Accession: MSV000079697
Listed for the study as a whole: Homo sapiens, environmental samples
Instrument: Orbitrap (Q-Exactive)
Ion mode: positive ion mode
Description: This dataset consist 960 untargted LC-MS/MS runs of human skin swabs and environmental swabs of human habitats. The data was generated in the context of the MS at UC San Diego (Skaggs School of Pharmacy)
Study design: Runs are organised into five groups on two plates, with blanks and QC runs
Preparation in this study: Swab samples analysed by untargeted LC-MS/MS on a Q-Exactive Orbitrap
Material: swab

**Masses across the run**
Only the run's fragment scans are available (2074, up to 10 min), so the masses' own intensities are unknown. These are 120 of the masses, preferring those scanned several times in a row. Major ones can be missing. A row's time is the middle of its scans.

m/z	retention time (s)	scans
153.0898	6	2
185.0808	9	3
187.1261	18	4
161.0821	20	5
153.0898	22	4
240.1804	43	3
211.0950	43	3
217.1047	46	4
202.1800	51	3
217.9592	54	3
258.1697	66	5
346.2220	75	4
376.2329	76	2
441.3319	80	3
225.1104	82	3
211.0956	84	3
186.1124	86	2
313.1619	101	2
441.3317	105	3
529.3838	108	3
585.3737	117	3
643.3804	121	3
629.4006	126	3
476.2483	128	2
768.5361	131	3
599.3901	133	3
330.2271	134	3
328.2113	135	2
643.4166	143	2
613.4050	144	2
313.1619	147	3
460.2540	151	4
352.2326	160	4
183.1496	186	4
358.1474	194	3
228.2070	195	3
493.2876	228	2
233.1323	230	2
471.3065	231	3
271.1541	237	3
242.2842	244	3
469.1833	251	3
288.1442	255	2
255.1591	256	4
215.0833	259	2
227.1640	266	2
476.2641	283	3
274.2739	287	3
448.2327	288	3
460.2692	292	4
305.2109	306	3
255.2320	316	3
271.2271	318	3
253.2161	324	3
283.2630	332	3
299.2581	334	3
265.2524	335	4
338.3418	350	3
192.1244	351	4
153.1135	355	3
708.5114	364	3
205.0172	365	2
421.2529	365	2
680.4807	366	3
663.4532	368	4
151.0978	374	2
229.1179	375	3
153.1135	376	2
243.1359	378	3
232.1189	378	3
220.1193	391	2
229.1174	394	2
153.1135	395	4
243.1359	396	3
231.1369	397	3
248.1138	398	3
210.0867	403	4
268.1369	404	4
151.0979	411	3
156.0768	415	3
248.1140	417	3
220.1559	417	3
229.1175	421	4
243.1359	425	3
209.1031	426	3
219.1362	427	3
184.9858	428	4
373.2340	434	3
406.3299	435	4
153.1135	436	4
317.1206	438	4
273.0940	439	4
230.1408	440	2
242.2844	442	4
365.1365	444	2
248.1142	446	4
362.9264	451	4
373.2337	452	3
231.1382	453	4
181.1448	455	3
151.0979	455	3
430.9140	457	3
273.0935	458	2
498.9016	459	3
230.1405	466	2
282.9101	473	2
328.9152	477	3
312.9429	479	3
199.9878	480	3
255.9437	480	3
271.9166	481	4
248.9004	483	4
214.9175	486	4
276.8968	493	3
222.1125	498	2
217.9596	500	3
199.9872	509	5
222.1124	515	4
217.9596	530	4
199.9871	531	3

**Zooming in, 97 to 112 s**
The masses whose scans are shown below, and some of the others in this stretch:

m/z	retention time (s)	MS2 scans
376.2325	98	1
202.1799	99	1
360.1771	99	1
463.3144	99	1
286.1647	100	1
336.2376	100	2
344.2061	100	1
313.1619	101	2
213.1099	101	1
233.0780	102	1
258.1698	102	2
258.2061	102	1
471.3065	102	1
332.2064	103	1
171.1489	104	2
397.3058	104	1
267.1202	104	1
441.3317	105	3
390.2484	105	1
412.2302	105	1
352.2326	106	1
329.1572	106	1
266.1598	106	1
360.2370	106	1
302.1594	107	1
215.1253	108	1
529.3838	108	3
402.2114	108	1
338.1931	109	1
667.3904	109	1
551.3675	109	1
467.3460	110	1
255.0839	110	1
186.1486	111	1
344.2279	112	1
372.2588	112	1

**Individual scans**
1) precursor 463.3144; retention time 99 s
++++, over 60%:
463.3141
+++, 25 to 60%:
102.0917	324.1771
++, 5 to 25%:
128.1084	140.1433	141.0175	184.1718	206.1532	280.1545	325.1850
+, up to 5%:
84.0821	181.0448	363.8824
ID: The ion is C24H44N2NaO5+. This ion alone may not settle the call.

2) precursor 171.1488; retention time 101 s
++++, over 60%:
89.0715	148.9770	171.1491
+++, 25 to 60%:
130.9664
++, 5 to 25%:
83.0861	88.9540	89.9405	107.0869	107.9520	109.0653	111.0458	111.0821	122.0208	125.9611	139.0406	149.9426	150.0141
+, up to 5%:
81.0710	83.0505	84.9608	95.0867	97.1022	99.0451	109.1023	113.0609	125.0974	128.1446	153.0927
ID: Best ion formula, uncertain: C9H19N2O+.

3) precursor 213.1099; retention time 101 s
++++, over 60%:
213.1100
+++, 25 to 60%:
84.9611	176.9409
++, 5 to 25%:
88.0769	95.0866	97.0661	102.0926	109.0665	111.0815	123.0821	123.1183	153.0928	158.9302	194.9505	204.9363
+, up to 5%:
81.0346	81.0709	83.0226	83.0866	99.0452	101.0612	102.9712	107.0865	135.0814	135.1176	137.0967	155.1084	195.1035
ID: Unknown.

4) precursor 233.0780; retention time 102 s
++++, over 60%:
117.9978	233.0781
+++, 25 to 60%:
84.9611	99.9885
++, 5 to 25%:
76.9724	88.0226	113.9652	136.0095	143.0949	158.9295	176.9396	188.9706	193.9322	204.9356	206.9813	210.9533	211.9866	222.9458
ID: Best ion formula, uncertain: C11H14NaO4+. This ion alone may not settle the call. Some main peaks are unassigned, so the spectrum may be mixed.

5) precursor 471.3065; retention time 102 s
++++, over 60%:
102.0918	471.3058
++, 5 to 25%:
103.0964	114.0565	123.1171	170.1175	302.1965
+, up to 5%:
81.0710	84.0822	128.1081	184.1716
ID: Ion C24H43N2O7+, likely [M+H]+ of C24H42N2O7; structure open. Confidence 0.78.
Assigned peaks: 102.0918 = C5H12NO+; 170.1175 = C9H16NO2+; 302.1965 = C15H28NO5+; 471.3058 = C24H43N2O7+ (precursor)

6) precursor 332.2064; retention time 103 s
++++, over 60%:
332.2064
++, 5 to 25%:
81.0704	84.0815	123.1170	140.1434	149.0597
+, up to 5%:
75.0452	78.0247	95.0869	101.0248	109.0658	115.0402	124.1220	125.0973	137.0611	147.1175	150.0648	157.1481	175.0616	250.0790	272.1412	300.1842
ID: Ion C16H30NO6+, likely [M+H]+ of C16H29NO6; structure open. Confidence 0.76.
Possible structures for C16H29NO6 [M+H]+ (probability): CC1(C)CC(OC(=O)CCC(=O)OCC(O)CO)CC(C)(C)N1 (in silico): 0.11; CC1(C)CC(OC(=O)CCC(=O)OC(CO)CO)CC(C)(C)N1 (in silico): 0.03; not listed: 0.86
Assigned peaks: 75.0452 = C3H7O2+; 81.0704 = C6H9+; 84.0815 = C5H10N+; 109.0658 = C7H9O+; 125.0973 = C8H13O+; 137.0611 = C8H9O2+; 140.1434 = C9H18N+; 147.1175 = C11H15+; 149.0597 = C9H9O2+; 332.2064 = C16H30NO6+ (precursor)

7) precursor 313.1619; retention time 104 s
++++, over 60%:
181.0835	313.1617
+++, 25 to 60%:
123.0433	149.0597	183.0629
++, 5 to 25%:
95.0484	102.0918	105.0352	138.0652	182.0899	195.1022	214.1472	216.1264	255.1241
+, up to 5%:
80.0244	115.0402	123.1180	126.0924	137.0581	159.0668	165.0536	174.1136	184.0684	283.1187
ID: Best ion formula, uncertain: C14H26NaO6+. A better scan would help confirm this. Confidence 0.74.
Assigned peaks: 95.0484 = C6H7O+; 149.0597 = C9H9O2+; 181.0835 = C8H14NaO3+; 183.0629 = C7H12NaO4+; 195.1022 = C11H15O3+; 313.1617 = C14H26NaO6+ (precursor)

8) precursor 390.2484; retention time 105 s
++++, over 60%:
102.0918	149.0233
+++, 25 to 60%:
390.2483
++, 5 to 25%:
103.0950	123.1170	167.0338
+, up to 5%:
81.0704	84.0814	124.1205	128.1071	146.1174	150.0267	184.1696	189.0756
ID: Ion C19H36NO7+, likely [M+H]+ of C19H35NO7; structure open. Confidence 0.83.
Possible structures for C19H35NO7 [M+H]+ (probability): CC1(C)CC(OC(=O)CCC(=O)OCCOCCO)CC(C)(C)N1CCO (in silico): 0.16; not listed: 0.84
Assigned peaks: 81.0704 = C6H9+; 84.0814 = C5H10N+; 102.0918 = C5H12NO+; 128.1071 = C7H14NO+; 149.0233 = C8H5O3+; 167.0338 = C8H7O4+; 390.2483 = C19H36NO7+ (precursor)

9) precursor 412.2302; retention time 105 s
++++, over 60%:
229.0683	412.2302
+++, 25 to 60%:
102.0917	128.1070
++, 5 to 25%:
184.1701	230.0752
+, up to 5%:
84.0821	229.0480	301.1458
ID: Comes out with scan 8, and the two masses fit one molecule, C19H35NO7, as [M+H]+ there and [M+Na]+ here. That would make the ion C19H35NNaO7+.
Assigned peaks: 102.0917 = C5H12NO+; 128.1070 = C7H14NO+; 184.1701 = C11H22NO+; 229.0683 = C8H14NaO6+; 412.2302 = C19H35NNaO7+ (precursor)

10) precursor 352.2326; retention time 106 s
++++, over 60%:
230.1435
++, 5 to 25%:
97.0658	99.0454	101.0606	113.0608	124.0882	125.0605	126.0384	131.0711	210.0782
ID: By mass alone: 131.0711 C6H11O3+, 125.0605 C7H9O2+, 113.0608 C6H9O2+, 101.0606 C5H9O2+, 97.0658 C6H9O+.

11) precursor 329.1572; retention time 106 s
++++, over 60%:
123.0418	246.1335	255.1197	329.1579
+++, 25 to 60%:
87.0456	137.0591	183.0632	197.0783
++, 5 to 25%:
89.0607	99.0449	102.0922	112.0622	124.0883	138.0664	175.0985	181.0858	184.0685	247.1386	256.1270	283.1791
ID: Best ion formula, uncertain: C15H22N4NaO3+. This ion alone may not settle the call. Confidence 0.53.
Assigned peaks: 99.0449 = C5H7O2+; 102.0922 = C5H12NO+; 123.0418 = C5H8NaO2+; 138.0664 = C6H8N3O+; 175.0985 = C9H11N4+; 181.0858 = C10H13O3+; 246.1335 = C12H19N2NaO2+•; 329.1579 = C15H22N4NaO3+ (precursor)

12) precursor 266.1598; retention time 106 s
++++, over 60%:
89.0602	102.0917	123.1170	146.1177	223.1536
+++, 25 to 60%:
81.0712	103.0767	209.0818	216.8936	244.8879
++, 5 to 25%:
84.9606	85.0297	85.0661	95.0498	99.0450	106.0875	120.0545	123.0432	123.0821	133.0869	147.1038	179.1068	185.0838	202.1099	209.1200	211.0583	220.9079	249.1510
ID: Best ion formula, uncertain: C11H24NO6+. Confidence 0.64.
Assigned peaks: 89.0602 = C4H9O2+; 95.0498 = C6H7O+; 99.0450 = C5H7O2+; 133.0869 = C6H13O3+; 223.1536 = C10H23O5+

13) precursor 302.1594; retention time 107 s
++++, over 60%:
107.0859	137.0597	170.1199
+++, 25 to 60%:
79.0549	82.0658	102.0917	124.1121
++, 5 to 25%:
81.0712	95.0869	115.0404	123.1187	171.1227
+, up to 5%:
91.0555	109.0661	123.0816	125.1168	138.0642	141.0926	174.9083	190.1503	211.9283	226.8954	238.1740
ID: By mass alone: 124.1121 C8H14N+, 107.0859 C8H11+, 102.0917 C5H12NO+, 82.0658 C5H8N+, 79.0549 C6H7+.

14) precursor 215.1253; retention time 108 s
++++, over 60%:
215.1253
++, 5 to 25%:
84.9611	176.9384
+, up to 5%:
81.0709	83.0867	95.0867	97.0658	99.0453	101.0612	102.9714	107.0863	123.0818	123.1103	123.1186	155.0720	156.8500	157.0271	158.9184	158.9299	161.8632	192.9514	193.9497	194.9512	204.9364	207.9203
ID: Best ion formula, uncertain: C9H20NaO4+. The call may need more than this one scan.

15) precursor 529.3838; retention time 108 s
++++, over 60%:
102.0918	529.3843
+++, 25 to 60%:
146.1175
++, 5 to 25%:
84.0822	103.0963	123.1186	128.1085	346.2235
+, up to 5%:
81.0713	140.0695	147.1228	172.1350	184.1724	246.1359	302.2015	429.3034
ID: The ion is C28H53N2O7+. A better scan would help confirm this. Confidence 0.92.
Assigned peaks: 102.0918 = C5H12NO+; 146.1175 = C7H16NO2+; 346.2235 = C17H32NO6+; 529.3843 = C28H53N2O7+ (precursor)

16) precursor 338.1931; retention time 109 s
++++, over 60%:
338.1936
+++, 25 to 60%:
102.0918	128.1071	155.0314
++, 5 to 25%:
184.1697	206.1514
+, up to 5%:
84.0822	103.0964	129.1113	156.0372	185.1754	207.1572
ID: Best ion formula, uncertain: C16H29NNaO5+. Confidence 0.64.
Possible structures for C16H29NO5 [M+Na]+ (probability): COC(=O)CCC(=O)OC1CC(C)(C)N(CCO)C(C)(C)C1 (in silico): 0.12; not listed: 0.88
Assigned peaks: 102.0918 = C5H12NO+; 128.1071 = C7H14NO+; 155.0314 = C5H8NaO4+; 184.1697 = C11H22NO+; 206.1514 = C11H21NNaO+; 338.1936 = C16H29NNaO5+ (precursor)

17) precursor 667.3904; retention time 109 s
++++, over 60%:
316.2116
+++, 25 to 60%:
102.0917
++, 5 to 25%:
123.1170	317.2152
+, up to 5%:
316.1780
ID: By mass alone: 102.0917 C5H12NO+.

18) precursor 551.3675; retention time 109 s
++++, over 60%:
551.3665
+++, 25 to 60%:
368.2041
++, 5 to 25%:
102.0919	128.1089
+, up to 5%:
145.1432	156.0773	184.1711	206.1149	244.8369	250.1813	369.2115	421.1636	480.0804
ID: Ion C28H52N2NaO7+, likely [M+Na]+ of C28H52N2O7; structure open. This ion alone may not settle the call. Confidence 0.86.
Assigned peaks: 102.0919 = C5H12NO+; 184.1711 = C11H22NO+; 206.1149 = C10H17NNaO2+; 250.1813 = C15H24NO2+; 368.2041 = C17H31NNaO6+; 551.3665 = C28H52N2NaO7+ (precursor)

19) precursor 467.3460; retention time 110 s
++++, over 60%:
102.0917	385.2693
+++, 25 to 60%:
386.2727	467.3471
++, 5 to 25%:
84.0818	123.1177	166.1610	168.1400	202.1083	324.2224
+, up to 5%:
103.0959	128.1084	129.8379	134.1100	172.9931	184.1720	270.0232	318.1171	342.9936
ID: Best ion formula, uncertain: C26H47N2O5+. This ion alone may not settle the call. Confidence 0.68.
Assigned peaks: 84.0818 = C5H10N+; 102.0917 = C5H12NO+; 202.1083 = C9H16NO4+; 385.2693 = C20H37N2O5+; 467.3471 = C26H47N2O5+ (precursor)

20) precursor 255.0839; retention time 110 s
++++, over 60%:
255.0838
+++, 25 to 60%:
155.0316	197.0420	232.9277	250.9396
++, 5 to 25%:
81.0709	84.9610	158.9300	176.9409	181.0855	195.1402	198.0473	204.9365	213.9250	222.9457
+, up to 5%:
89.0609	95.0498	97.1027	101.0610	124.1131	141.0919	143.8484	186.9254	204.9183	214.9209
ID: Best ion formula, uncertain: C10H16NaO6+.

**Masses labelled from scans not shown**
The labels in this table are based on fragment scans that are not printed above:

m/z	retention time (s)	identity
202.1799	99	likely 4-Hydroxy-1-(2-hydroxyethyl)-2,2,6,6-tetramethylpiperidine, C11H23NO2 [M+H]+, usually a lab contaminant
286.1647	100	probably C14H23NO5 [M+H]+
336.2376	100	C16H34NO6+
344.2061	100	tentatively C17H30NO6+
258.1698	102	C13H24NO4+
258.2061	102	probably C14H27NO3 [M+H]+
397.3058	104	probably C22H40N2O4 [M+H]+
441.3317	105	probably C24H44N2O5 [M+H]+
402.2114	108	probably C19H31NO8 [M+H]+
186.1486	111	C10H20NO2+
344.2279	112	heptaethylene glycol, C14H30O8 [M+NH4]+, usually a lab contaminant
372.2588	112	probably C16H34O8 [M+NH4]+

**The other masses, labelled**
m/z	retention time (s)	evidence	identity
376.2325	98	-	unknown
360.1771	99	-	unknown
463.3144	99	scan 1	probably C24H44N2NaO5+
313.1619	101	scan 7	tentatively C14H26NaO6+
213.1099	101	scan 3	unknown
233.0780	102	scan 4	tentatively C11H14NaO4+ (the spectrum may be mixed)
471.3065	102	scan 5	probably C24H42N2O7 [M+H]+
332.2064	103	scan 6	probably C16H29NO6 [M+H]+
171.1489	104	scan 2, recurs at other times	tentatively C9H19N2O+ (perhaps background, or a peak's tail)
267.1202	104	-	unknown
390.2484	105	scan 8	probably C19H35NO7 [M+H]+
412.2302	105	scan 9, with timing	probably [M+Na]+ of the molecule that gives 390.2484 (C19H35NO7)
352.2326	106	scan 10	unknown
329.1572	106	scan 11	tentatively C15H22N4NaO3+
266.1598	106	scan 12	tentatively C11H24NO6+
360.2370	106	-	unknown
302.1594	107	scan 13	unknown
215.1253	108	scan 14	tentatively C9H20NaO4+
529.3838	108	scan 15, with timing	probably [M+H]+ of the molecule that gives 551.3675 (C28H52N2O7)
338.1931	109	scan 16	tentatively C16H29NNaO5+
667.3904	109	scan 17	unknown
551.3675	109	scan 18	probably C28H52N2O7 [M+Na]+
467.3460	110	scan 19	tentatively C26H47N2O5+
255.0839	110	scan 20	tentatively C10H16NaO6+

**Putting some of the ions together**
- At 105 s, 2 masses probably come from one molecule, C19H35NO7: 390.2484 [M+H]+ and 412.2302 [M+Na]+.
- At 109 s, 2 masses probably come from one molecule, C28H52N2O7: 551.3675 [M+Na]+ and 529.3838 [M+H]+.